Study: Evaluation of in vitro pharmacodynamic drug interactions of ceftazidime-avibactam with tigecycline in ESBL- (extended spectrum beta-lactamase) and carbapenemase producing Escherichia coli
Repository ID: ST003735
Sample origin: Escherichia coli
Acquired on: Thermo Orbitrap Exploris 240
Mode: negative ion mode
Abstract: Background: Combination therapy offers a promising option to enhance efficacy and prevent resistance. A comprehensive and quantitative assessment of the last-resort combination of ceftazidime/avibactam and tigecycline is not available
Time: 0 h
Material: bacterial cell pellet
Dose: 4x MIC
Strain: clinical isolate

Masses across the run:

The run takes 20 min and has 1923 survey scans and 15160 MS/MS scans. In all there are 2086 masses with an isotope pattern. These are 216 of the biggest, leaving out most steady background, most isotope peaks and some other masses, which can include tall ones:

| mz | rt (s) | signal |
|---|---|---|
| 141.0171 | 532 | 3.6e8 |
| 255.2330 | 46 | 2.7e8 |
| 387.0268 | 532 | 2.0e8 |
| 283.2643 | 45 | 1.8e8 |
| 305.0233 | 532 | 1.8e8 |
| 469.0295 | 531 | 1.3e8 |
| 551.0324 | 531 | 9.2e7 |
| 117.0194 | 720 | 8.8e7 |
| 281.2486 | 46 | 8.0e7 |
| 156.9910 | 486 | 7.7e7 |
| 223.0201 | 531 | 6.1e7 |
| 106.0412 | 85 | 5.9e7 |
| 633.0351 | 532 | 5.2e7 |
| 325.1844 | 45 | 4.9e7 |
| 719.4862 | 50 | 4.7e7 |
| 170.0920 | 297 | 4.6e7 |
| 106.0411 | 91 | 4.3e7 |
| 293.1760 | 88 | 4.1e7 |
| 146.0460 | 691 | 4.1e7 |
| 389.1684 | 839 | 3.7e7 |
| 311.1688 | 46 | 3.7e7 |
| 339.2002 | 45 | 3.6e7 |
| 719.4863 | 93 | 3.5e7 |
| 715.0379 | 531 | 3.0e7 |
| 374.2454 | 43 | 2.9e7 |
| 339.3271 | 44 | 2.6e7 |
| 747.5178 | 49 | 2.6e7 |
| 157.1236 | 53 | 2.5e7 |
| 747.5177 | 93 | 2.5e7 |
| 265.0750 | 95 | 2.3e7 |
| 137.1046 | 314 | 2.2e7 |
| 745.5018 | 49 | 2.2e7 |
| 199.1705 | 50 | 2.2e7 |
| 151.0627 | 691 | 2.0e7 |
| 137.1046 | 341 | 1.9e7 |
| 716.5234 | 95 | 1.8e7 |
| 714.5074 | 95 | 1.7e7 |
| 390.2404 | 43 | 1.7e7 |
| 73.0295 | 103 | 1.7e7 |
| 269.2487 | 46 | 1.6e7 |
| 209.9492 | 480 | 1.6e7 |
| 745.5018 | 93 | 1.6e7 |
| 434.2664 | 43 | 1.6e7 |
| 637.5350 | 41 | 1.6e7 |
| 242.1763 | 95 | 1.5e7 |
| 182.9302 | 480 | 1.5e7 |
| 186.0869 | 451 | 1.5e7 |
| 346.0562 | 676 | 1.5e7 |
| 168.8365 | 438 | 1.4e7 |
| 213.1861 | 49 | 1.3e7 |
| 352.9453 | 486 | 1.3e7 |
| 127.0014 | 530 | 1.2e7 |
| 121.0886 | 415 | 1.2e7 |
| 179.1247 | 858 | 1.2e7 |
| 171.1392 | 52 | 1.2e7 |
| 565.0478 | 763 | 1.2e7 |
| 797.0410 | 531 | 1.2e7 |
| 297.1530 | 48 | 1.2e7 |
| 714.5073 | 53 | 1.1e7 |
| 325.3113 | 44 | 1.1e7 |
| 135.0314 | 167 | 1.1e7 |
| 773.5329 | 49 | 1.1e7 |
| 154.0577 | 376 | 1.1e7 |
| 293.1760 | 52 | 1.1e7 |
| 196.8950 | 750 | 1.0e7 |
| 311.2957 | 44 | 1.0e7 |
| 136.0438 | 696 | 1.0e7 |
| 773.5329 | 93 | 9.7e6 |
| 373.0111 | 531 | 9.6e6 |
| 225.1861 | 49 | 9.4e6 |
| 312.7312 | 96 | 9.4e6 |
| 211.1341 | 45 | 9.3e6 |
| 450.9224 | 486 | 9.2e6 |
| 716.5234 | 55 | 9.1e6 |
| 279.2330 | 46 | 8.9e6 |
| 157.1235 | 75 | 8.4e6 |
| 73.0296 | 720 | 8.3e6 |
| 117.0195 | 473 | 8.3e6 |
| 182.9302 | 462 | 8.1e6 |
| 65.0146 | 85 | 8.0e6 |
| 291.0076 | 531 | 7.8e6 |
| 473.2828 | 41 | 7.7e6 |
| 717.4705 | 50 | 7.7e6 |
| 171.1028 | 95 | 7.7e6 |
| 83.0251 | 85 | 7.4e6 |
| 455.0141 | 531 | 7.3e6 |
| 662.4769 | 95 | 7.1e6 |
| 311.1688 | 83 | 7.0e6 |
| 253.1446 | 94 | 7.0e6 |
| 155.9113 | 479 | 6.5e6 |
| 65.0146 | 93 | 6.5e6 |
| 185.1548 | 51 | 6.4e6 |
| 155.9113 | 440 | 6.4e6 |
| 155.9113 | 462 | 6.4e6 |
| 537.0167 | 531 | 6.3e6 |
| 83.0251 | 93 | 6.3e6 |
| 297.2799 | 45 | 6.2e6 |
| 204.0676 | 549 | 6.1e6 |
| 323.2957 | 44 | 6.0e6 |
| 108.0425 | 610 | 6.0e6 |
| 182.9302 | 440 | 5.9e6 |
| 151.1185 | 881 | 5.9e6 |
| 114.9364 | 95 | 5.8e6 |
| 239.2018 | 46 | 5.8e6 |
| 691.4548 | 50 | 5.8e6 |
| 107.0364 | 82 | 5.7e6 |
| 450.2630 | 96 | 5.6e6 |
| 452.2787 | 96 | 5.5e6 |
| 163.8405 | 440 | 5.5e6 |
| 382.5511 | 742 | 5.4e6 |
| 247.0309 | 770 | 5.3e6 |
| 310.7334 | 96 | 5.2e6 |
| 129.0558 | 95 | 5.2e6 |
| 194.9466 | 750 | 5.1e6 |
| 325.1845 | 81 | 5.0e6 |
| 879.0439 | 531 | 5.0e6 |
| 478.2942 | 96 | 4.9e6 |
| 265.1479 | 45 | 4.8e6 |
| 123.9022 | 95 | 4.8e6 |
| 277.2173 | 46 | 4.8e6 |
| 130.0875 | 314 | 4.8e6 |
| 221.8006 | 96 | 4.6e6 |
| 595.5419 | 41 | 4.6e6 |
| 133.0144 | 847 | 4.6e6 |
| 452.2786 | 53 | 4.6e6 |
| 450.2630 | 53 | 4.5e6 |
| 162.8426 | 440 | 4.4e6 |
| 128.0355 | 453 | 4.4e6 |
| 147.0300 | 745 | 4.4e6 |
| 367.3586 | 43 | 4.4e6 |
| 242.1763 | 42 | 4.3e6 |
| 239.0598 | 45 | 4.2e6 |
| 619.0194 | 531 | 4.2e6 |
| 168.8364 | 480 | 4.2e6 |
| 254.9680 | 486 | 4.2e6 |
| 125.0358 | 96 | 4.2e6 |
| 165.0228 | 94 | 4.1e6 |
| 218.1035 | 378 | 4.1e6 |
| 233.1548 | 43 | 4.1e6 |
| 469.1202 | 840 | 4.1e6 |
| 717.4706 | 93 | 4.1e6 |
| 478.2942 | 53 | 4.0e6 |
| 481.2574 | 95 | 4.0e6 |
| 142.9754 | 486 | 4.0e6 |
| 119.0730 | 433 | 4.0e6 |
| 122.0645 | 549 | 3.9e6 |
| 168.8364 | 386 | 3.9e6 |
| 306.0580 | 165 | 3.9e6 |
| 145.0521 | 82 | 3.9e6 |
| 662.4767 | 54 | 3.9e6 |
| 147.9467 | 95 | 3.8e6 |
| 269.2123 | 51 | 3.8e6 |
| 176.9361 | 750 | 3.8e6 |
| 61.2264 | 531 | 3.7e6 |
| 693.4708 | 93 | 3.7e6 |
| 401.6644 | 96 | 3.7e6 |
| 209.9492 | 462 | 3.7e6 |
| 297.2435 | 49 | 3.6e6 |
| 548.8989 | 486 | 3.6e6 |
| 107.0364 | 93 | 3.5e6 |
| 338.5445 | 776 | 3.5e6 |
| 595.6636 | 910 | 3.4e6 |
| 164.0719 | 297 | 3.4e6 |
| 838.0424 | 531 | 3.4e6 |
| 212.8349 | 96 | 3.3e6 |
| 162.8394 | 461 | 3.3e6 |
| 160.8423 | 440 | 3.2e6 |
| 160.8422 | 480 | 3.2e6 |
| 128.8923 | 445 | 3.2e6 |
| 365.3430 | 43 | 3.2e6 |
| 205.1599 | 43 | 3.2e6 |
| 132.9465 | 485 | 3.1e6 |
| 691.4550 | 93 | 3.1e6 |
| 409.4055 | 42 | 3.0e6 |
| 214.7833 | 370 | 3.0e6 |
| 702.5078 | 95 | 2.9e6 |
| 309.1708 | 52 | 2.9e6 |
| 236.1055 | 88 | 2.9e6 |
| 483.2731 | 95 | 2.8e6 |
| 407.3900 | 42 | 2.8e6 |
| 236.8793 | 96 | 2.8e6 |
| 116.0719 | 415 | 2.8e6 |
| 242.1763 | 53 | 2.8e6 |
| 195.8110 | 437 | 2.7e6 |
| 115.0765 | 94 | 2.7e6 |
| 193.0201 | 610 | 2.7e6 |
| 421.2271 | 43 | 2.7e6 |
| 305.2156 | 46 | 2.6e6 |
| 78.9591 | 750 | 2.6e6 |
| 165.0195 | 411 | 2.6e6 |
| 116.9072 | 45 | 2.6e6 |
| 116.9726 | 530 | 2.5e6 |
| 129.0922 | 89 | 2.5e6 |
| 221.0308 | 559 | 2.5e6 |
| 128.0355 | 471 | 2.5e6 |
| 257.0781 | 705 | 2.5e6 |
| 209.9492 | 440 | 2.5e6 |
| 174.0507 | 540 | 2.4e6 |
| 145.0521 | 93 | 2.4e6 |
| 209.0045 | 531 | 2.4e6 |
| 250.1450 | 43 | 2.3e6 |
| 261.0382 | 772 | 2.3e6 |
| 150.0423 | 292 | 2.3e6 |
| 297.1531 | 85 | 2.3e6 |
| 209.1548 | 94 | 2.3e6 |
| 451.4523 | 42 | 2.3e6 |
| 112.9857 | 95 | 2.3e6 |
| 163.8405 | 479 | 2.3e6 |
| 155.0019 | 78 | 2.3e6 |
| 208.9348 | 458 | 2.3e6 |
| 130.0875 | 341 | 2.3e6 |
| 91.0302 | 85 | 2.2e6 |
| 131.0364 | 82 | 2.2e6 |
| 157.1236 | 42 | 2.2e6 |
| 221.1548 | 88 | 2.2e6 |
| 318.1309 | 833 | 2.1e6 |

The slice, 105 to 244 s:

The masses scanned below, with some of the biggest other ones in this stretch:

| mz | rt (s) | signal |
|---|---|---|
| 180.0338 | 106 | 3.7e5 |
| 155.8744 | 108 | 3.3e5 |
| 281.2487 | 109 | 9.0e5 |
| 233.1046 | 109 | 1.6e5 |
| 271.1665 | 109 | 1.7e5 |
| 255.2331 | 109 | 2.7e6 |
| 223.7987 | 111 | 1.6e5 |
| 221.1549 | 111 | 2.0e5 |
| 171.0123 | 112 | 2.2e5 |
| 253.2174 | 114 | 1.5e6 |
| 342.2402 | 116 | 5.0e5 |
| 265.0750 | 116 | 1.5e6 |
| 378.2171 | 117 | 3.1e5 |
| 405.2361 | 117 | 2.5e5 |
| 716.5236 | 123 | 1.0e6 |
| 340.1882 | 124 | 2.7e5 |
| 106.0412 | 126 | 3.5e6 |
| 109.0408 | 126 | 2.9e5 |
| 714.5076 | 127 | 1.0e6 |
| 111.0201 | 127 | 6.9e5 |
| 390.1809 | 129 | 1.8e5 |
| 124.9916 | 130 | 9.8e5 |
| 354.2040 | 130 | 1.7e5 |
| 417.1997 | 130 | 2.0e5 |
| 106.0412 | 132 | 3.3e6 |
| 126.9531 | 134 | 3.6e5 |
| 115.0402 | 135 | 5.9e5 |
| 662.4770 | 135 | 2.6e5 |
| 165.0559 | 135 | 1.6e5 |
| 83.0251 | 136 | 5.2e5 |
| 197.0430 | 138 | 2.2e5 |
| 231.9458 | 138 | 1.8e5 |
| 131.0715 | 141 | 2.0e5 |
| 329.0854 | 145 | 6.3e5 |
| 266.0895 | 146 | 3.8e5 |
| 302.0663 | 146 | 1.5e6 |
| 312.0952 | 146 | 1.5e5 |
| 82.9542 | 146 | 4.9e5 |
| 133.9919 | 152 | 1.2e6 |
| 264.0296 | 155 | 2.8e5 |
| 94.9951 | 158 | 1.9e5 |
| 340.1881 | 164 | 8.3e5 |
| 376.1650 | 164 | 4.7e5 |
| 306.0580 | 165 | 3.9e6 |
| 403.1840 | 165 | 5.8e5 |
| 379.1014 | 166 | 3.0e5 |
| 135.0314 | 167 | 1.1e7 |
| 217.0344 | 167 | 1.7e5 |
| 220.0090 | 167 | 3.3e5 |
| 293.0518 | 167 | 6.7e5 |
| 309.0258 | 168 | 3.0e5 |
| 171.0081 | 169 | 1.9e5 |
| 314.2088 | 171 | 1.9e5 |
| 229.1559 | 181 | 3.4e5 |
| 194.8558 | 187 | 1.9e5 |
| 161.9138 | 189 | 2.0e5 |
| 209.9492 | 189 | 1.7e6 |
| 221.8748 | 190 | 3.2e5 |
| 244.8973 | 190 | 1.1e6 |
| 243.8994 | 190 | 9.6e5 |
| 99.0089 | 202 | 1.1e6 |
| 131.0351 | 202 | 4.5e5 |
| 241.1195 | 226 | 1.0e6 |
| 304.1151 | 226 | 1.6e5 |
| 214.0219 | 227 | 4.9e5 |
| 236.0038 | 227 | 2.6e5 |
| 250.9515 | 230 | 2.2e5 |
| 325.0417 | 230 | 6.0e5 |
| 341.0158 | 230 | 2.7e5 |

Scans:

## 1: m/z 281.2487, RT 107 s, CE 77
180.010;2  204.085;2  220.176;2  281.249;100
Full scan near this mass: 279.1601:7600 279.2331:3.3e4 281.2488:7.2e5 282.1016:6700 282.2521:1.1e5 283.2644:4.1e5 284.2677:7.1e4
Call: The ion is C18H33O2-. Possibly formed in the source.

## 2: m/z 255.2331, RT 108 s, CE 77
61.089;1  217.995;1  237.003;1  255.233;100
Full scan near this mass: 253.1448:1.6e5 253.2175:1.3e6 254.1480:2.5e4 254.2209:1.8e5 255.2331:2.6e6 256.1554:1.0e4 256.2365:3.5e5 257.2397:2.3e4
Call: The ion is C16H31O2-. Possibly formed in the source.

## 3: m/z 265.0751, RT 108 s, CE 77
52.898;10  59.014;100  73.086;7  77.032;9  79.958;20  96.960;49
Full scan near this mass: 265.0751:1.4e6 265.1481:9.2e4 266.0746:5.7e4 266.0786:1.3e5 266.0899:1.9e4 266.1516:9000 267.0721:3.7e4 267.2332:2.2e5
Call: C10H17O6S-; most likely C10H18O6S as [M-H]-. No structure assigned. This scan alone may not settle the call. Confidence 0.79.
Annotated peaks: 96.960 HO4S- | 59.014 C2H3O2-

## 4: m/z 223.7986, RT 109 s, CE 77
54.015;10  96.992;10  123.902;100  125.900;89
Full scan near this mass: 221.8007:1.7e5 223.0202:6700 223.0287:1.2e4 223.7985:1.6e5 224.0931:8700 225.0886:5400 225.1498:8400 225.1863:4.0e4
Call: Reads as inorganic or metal-containing ion. Confidence 0.65.

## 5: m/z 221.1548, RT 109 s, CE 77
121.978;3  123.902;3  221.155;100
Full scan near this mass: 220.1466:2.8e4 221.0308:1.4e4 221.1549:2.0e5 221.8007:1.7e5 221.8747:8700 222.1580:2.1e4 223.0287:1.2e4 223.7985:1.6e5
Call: Ion formula probably C14H21O2-. This scan alone may not settle the call.

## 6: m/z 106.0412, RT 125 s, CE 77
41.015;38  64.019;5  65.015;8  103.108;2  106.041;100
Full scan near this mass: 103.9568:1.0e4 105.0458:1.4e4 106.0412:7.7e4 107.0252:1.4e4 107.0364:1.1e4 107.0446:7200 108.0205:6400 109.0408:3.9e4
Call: C5H4N3-; most likely C5H5N3 as [M-H]-. No structure assigned. Confidence 0.90.
Chance of each structure for C5H5N3 [M-H]-: 5-ethynyl-1H-imidazol-2-amine, C#Cc1cnc(N)[nH]1, p=0.11 | CC(CC#N)=NC#N (in silico), p=0.04 | something else, p=0.85
Annotated peaks: 106.041 precursor | 65.015 C3HN2- | 64.019 C4H2N-

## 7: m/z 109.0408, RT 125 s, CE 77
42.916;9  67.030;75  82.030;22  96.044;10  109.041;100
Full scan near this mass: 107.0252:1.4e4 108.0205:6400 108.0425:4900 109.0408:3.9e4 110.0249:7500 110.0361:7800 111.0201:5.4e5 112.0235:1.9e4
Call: C5H5N2O-; most likely C5H6N2O as [M-H]-. No structure assigned. Confidence 0.99.
Chance of each structure for C5H6N2O [M-H]-: 1-Acetylimidazole, CC(=O)n1ccnc1, p=0.36 | N-(1-cyanoethenyl)acetamide, C=C(C#N)NC(C)=O, p=0.06 | something else, p=0.58
Annotated peaks: 109.041 precursor | 82.030 C4H4NO- | 67.030 C3H3N2-

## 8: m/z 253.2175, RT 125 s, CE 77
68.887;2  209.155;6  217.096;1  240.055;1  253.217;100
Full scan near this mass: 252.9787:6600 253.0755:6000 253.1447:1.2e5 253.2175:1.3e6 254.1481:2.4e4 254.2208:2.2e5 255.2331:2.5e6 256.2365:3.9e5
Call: The ion is C16H29O2-. Possibly formed in the source. Confidence 1.00.
Annotated peaks: 253.217 precursor | 209.155 C13H21O2-

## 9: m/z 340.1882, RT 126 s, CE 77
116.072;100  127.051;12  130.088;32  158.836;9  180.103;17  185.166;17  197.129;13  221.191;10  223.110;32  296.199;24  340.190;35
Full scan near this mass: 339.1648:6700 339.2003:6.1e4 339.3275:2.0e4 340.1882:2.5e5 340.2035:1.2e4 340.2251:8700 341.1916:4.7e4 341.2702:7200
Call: The ion is C16H26N3O5-. Confidence 0.99.
Annotated peaks: 340.190 precursor | 296.199 C15H26N3O3- | 221.191 C15H25O- | 197.129 C10H17N2O2- | 185.166 C10H21N2O- | 180.103 C10H14NO2- | 130.088 C6H12NO2- | 127.051 C5H7N2O2- | 116.072 C5H10NO2-

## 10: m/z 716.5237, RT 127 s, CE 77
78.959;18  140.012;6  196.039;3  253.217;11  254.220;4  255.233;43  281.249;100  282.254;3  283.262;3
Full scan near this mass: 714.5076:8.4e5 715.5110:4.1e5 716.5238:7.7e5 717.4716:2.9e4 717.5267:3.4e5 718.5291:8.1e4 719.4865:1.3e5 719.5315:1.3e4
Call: The fragments point to phosphatidylethanolamine: PE 16:0_18:1, C39H76NO8P, [M-H]-. Chain lengths come from the fragments; sn-positions and double-bond positions are open.
Annotated peaks: 281.249 C18H33O2- | 255.233 C16H31O2- | 253.217 C16H29O2- | 140.012 C2H7NO4P- | 78.959 O3P-

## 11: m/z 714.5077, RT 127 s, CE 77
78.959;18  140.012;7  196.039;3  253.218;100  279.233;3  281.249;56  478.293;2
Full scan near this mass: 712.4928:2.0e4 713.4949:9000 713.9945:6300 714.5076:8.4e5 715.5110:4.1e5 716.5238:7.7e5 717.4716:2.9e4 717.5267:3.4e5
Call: Lipid: PE 16:1_18:1 (C39H74NO8P, [M-H]-).
Annotated peaks: 281.249 C18H33O2- | 253.218 C16H29O2- | 140.012 C2H7NO4P- | 78.959 O3P-

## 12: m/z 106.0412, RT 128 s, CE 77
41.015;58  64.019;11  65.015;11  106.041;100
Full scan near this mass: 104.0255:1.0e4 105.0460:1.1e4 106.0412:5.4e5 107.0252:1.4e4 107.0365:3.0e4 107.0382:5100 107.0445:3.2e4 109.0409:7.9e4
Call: C5H4N3-; most likely C5H5N3 as [M-H]-. No structure assigned. Confidence 0.90.
Chance of each structure for C5H5N3 [M-H]-: 5-ethynyl-1H-imidazol-2-amine, C#Cc1cnc(N)[nH]1, p=0.11 | CC(CC#N)=NC#N (in silico), p=0.04 | something else, p=0.85
Annotated peaks: 106.041 precursor | 65.015 C3HN2- | 64.019 C4H2N-

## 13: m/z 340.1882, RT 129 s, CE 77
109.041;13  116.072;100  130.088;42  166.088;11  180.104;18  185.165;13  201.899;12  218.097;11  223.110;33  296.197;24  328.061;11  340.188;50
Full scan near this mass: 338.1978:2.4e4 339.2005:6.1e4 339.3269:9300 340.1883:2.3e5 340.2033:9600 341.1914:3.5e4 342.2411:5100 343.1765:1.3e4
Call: The ion is C16H26N3O5-. Confidence 0.99.
Annotated peaks: 340.188 precursor | 223.110 C11H15N2O3- | 185.165 C10H21N2O- | 166.088 C9H12NO2- | 130.088 C6H12NO2- | 116.072 C5H10NO2- | 109.041 C5H5N2O-

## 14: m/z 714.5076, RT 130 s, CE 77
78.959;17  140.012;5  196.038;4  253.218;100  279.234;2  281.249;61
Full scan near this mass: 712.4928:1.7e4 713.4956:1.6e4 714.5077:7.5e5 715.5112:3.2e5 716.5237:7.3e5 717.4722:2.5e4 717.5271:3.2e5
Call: Fragments are those of a phosphatidylethanolamine. Mass fits PE 16:1_18:1, C39H74NO8P, as [M-H]-. Double-bond positions are not determined.
Annotated peaks: 281.249 C18H33O2- | 253.218 C16H29O2- | 196.038 C5H11NO5P- | 140.012 C2H7NO4P- | 78.959 O3P-

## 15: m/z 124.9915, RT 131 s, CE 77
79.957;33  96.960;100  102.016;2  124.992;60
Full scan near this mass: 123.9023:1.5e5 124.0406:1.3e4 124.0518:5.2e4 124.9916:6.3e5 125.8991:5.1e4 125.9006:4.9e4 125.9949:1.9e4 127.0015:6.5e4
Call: C2H5O4S-; most likely C2H6O4S as [M-H]-. No structure assigned. Confidence 0.96.
Chance of each structure for C2H6O4S [M-H]-: Isethionic acid, O=S(=O)(O)CCO, p=0.48 | Ethyl sulfate, CCOS(=O)(=O)O, p=0.23 | something else, p=0.29
Annotated peaks: 124.992 precursor | 96.960 HO4S-

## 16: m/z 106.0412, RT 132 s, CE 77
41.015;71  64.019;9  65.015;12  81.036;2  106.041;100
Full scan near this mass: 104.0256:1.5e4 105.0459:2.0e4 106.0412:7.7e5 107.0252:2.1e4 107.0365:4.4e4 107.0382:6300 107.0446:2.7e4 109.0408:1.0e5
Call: C5H4N3-; most likely C5H5N3 as [M-H]-. No structure assigned. Confidence 0.90.
Chance of each structure for C5H5N3 [M-H]-: 5-ethynyl-1H-imidazol-2-amine, C#Cc1cnc(N)[nH]1, p=0.11 | CC(CC#N)=NC#N (in silico), p=0.04 | something else, p=0.85
Annotated peaks: 106.041 precursor | 65.015 C3HN2- | 64.019 C4H2N-

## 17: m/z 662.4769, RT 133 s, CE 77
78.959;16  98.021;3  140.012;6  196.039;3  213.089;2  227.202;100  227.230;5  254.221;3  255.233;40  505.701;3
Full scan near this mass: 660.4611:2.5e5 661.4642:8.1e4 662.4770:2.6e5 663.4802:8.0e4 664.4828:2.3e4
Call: The fragments point to phosphatidylethanolamine: PE 14:0_16:0, C35H70NO8P, [M-H]-. Branching and the place of the chain on the backbone are not determined.
Annotated peaks: 255.233 C16H31O2- | 227.202 C14H27O2- | 140.012 C2H7NO4P- | 78.959 O3P-

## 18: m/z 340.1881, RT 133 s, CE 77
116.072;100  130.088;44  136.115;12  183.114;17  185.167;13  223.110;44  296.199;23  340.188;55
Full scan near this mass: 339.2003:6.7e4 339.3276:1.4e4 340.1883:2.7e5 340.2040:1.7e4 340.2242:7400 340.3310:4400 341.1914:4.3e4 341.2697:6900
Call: The ion is C16H26N3O5-. Confidence 0.99.
Annotated peaks: 340.188 precursor | 296.199 C15H26N3O3- | 223.110 C11H15N2O3- | 183.114 C9H15N2O2- | 130.088 C6H12NO2- | 116.072 C5H10NO2-

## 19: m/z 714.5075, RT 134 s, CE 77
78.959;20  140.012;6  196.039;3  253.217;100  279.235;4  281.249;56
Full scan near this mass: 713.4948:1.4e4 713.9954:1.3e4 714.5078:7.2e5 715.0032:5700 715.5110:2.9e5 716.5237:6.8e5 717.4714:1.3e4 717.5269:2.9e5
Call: [M-H]- of PE 16:1_18:1, C39H74NO8P (rule-based lipid annotation).
Annotated peaks: 281.249 C18H33O2- | 253.217 C16H29O2- | 140.012 C2H7NO4P- | 78.959 O3P-

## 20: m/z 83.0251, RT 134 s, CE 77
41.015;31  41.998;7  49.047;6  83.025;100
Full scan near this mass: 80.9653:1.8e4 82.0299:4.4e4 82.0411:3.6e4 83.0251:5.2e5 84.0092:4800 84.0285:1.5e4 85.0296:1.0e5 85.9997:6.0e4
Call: The ion is C3H3N2O-. Confidence 1.00.
Chance of each structure for C3H4N2O [M-H]-: 1,3-Dihydroimidazol-2-one, O=c1[nH]cc[nH]1, p=0.28 | Cyanoacetamide, N#CCC(N)=O, p=0.05 | 4H-1,3-oxazol-5-imine, N=C1CN=CO1, p=0.04 | something else, p=0.63
Annotated peaks: 83.025 precursor | 41.998 CNO-

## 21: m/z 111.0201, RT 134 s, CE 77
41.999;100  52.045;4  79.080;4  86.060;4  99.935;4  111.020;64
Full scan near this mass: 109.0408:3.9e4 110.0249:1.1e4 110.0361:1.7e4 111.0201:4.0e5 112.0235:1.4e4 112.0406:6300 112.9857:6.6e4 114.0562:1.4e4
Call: The ion is C4H3N2O2-. Confidence 0.99.
Annotated peaks: 111.020 precursor | 41.999 CNO-

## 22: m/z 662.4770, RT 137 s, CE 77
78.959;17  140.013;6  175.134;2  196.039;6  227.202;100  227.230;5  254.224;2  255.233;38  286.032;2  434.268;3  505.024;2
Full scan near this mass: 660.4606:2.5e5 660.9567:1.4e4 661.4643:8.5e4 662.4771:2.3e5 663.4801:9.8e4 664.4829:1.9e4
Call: [M-H]- of PE 14:0_16:0, C35H70NO8P (rule-based lipid annotation). Branching and the place of the chain on the backbone are not determined.
Annotated peaks: 255.233 C16H31O2- | 227.202 C14H27O2- | 196.039 C5H11NO5P- | 140.013 C2H7NO4P- | 78.959 O3P-

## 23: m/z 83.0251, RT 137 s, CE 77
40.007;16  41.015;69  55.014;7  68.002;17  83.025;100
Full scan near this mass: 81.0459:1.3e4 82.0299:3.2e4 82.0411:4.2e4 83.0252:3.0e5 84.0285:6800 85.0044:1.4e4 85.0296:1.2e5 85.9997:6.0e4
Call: C3H3N2O-; most likely C3H4N2O as [M-H]-. No structure assigned. Confidence 0.99.
Chance of each structure for C3H4N2O [M-H]-: N-cyanoacetamide, CC(=O)NC#N, p=0.43 | something else, p=0.57
Annotated peaks: 83.025 precursor | 68.002 C2N2O-•

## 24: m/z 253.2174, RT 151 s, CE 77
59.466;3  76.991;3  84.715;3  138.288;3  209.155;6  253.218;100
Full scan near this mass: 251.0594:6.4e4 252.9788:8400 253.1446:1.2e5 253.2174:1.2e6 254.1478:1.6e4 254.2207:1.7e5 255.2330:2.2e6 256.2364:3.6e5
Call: The ion is C16H29O2-. This scan alone may not settle the call.

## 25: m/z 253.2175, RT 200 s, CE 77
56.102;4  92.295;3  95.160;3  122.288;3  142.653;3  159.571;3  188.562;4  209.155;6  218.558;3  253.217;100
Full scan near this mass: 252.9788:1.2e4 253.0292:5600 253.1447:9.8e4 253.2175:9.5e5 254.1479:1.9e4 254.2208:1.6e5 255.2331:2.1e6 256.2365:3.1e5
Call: The ion is C16H29O2-. This scan alone may not settle the call.

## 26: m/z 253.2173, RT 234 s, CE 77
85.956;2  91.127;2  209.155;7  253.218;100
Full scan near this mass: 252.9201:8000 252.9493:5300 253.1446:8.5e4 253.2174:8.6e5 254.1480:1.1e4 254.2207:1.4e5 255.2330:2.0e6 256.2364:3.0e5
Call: The ion is C16H29O2-. Possibly formed in the source. Confidence 1.00.
Annotated peaks: 253.218 precursor | 209.155 C13H21O2-

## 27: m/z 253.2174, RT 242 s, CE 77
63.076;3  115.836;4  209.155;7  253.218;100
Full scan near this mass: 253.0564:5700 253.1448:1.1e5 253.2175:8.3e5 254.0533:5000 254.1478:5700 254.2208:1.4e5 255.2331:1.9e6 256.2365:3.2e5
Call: The ion is C16H29O2-. Possibly formed in the source. Confidence 1.00.
Annotated peaks: 253.218 precursor | 209.155 C13H21O2-

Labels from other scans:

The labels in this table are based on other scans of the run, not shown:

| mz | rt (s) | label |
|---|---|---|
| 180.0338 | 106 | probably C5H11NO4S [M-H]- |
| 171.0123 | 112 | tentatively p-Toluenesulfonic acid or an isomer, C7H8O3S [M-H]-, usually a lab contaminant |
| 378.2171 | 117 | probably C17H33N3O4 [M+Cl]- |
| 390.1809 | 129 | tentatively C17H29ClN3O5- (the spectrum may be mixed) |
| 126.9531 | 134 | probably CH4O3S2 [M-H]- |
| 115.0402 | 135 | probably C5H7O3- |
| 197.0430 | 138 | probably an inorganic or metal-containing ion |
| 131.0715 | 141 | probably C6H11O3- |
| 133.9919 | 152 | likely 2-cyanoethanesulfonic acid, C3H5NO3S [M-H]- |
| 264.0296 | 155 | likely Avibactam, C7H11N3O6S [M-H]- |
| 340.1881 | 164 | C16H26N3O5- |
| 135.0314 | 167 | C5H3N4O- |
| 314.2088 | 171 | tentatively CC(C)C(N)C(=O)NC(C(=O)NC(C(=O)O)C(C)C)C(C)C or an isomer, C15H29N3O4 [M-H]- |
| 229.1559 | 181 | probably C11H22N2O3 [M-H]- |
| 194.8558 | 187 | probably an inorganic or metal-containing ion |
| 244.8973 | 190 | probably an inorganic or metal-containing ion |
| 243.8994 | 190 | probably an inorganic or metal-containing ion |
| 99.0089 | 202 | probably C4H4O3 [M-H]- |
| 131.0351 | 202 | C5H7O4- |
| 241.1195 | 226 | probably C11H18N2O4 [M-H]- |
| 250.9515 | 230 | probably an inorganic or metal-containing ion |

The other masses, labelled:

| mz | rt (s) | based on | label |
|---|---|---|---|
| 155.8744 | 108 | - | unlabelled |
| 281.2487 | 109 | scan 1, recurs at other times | probably C18H33O2- (perhaps background, or a peak's tail) |
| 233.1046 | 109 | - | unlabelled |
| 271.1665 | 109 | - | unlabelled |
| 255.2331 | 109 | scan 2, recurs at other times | probably C16H31O2- (perhaps background, or a peak's tail) |
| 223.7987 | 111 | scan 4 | probably an inorganic or metal-containing ion |
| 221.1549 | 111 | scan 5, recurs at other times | tentatively C14H21O2- (perhaps background, or a peak's tail) |
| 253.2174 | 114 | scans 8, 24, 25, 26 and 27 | C16H29O2- |
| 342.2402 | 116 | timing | probably [M-H]- of the molecule that gives 378.2171 (C17H33N3O4) |
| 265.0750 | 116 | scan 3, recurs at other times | probably C10H18O6S [M-H]- (perhaps background, or a peak's tail) |
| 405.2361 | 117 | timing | probably [M+NO3]- of the molecule that gives 378.2171 (C17H33N3O4) |
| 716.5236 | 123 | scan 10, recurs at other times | PE 16:0_18:1, C39H76NO8P [M-H]- (perhaps background, or a peak's tail) |
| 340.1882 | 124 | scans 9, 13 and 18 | C16H26N3O5- |
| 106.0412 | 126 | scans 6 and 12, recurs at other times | probably C5H5N3 [M-H]- (perhaps background, or a peak's tail) |
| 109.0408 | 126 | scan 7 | probably C5H6N2O [M-H]- |
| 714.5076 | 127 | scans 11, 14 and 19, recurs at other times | PE 16:1_18:1, C39H74NO8P [M-H]- (perhaps background, or a peak's tail) |
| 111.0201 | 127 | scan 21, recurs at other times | C4H3N2O2- (perhaps background, or a peak's tail) |
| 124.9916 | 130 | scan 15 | probably C2H6O4S [M-H]- |
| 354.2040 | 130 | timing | probably [M-H]- of the molecule that gives 390.1809 (tentatively C17H29N3O5) |
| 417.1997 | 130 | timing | probably [M+NO3]- of the molecule that gives 390.1809 (tentatively C17H29N3O5) |
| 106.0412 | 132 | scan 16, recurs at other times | probably C5H5N3 [M-H]- (perhaps background, or a peak's tail) |
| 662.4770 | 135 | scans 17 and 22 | PE 14:0_16:0, C35H70NO8P [M-H]- |
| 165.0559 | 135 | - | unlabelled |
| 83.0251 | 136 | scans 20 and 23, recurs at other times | probably C3H4N2O [M-H]- (perhaps background, or a peak's tail) |
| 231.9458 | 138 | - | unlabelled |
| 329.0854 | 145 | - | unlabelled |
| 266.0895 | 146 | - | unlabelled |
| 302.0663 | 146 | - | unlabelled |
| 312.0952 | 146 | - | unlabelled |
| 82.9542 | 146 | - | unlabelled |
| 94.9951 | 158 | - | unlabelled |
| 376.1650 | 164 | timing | probably [M+Cl]- of the molecule that gives 340.1881 (C16H27N3O5) |
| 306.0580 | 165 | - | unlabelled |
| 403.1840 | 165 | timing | probably [M+NO3]- of the molecule that gives 340.1881 (C16H27N3O5) |
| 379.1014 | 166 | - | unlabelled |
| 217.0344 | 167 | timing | probably [M-H+CH3COONa]- of the molecule that gives 135.0314 (C5H4N4O) |
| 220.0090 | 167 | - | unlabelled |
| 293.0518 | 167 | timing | probably [2M+Na-2H]- of the molecule that gives 135.0314 (C5H4N4O) |
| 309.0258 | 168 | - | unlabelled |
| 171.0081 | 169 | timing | probably [M+Cl]- of the molecule that gives 135.0314 (C5H4N4O) |
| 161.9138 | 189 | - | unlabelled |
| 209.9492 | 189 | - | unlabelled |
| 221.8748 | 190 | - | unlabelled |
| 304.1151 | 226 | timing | probably [M+NO3]- of the molecule that gives 241.1195 (C11H18N2O4) |
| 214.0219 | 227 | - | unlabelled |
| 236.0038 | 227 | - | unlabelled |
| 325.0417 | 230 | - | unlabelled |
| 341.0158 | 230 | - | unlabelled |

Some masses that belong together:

- At 117 s, 3 masses probably come from one molecule, C17H33N3O4: 378.2171 [M+Cl]-, 342.2402 [M-H]- and 405.2361 [M+NO3]-.
- At 129 s, 3 masses probably come from one molecule, C17H29N3O5: 390.1809 [M+Cl]-, 354.2040 [M-H]- and 417.1997 [M+NO3]-.
- At 164 s, 3 masses probably come from one molecule, C16H27N3O5: 340.1881 [M-H]-, 376.1650 [M+Cl]- and 403.1840 [M+NO3]-.
- At 167 s, 4 masses probably come from one molecule, C5H4N4O: 135.0314 [M-H]-, 171.0081 [M+Cl]-, 217.0344 [M-H+CH3COONa]- and 293.0518 [2M+Na-2H]-.
- At 226 s, 2 masses probably come from one molecule, C11H18N2O4: 241.1195 [M-H]- and 304.1151 [M+NO3]-.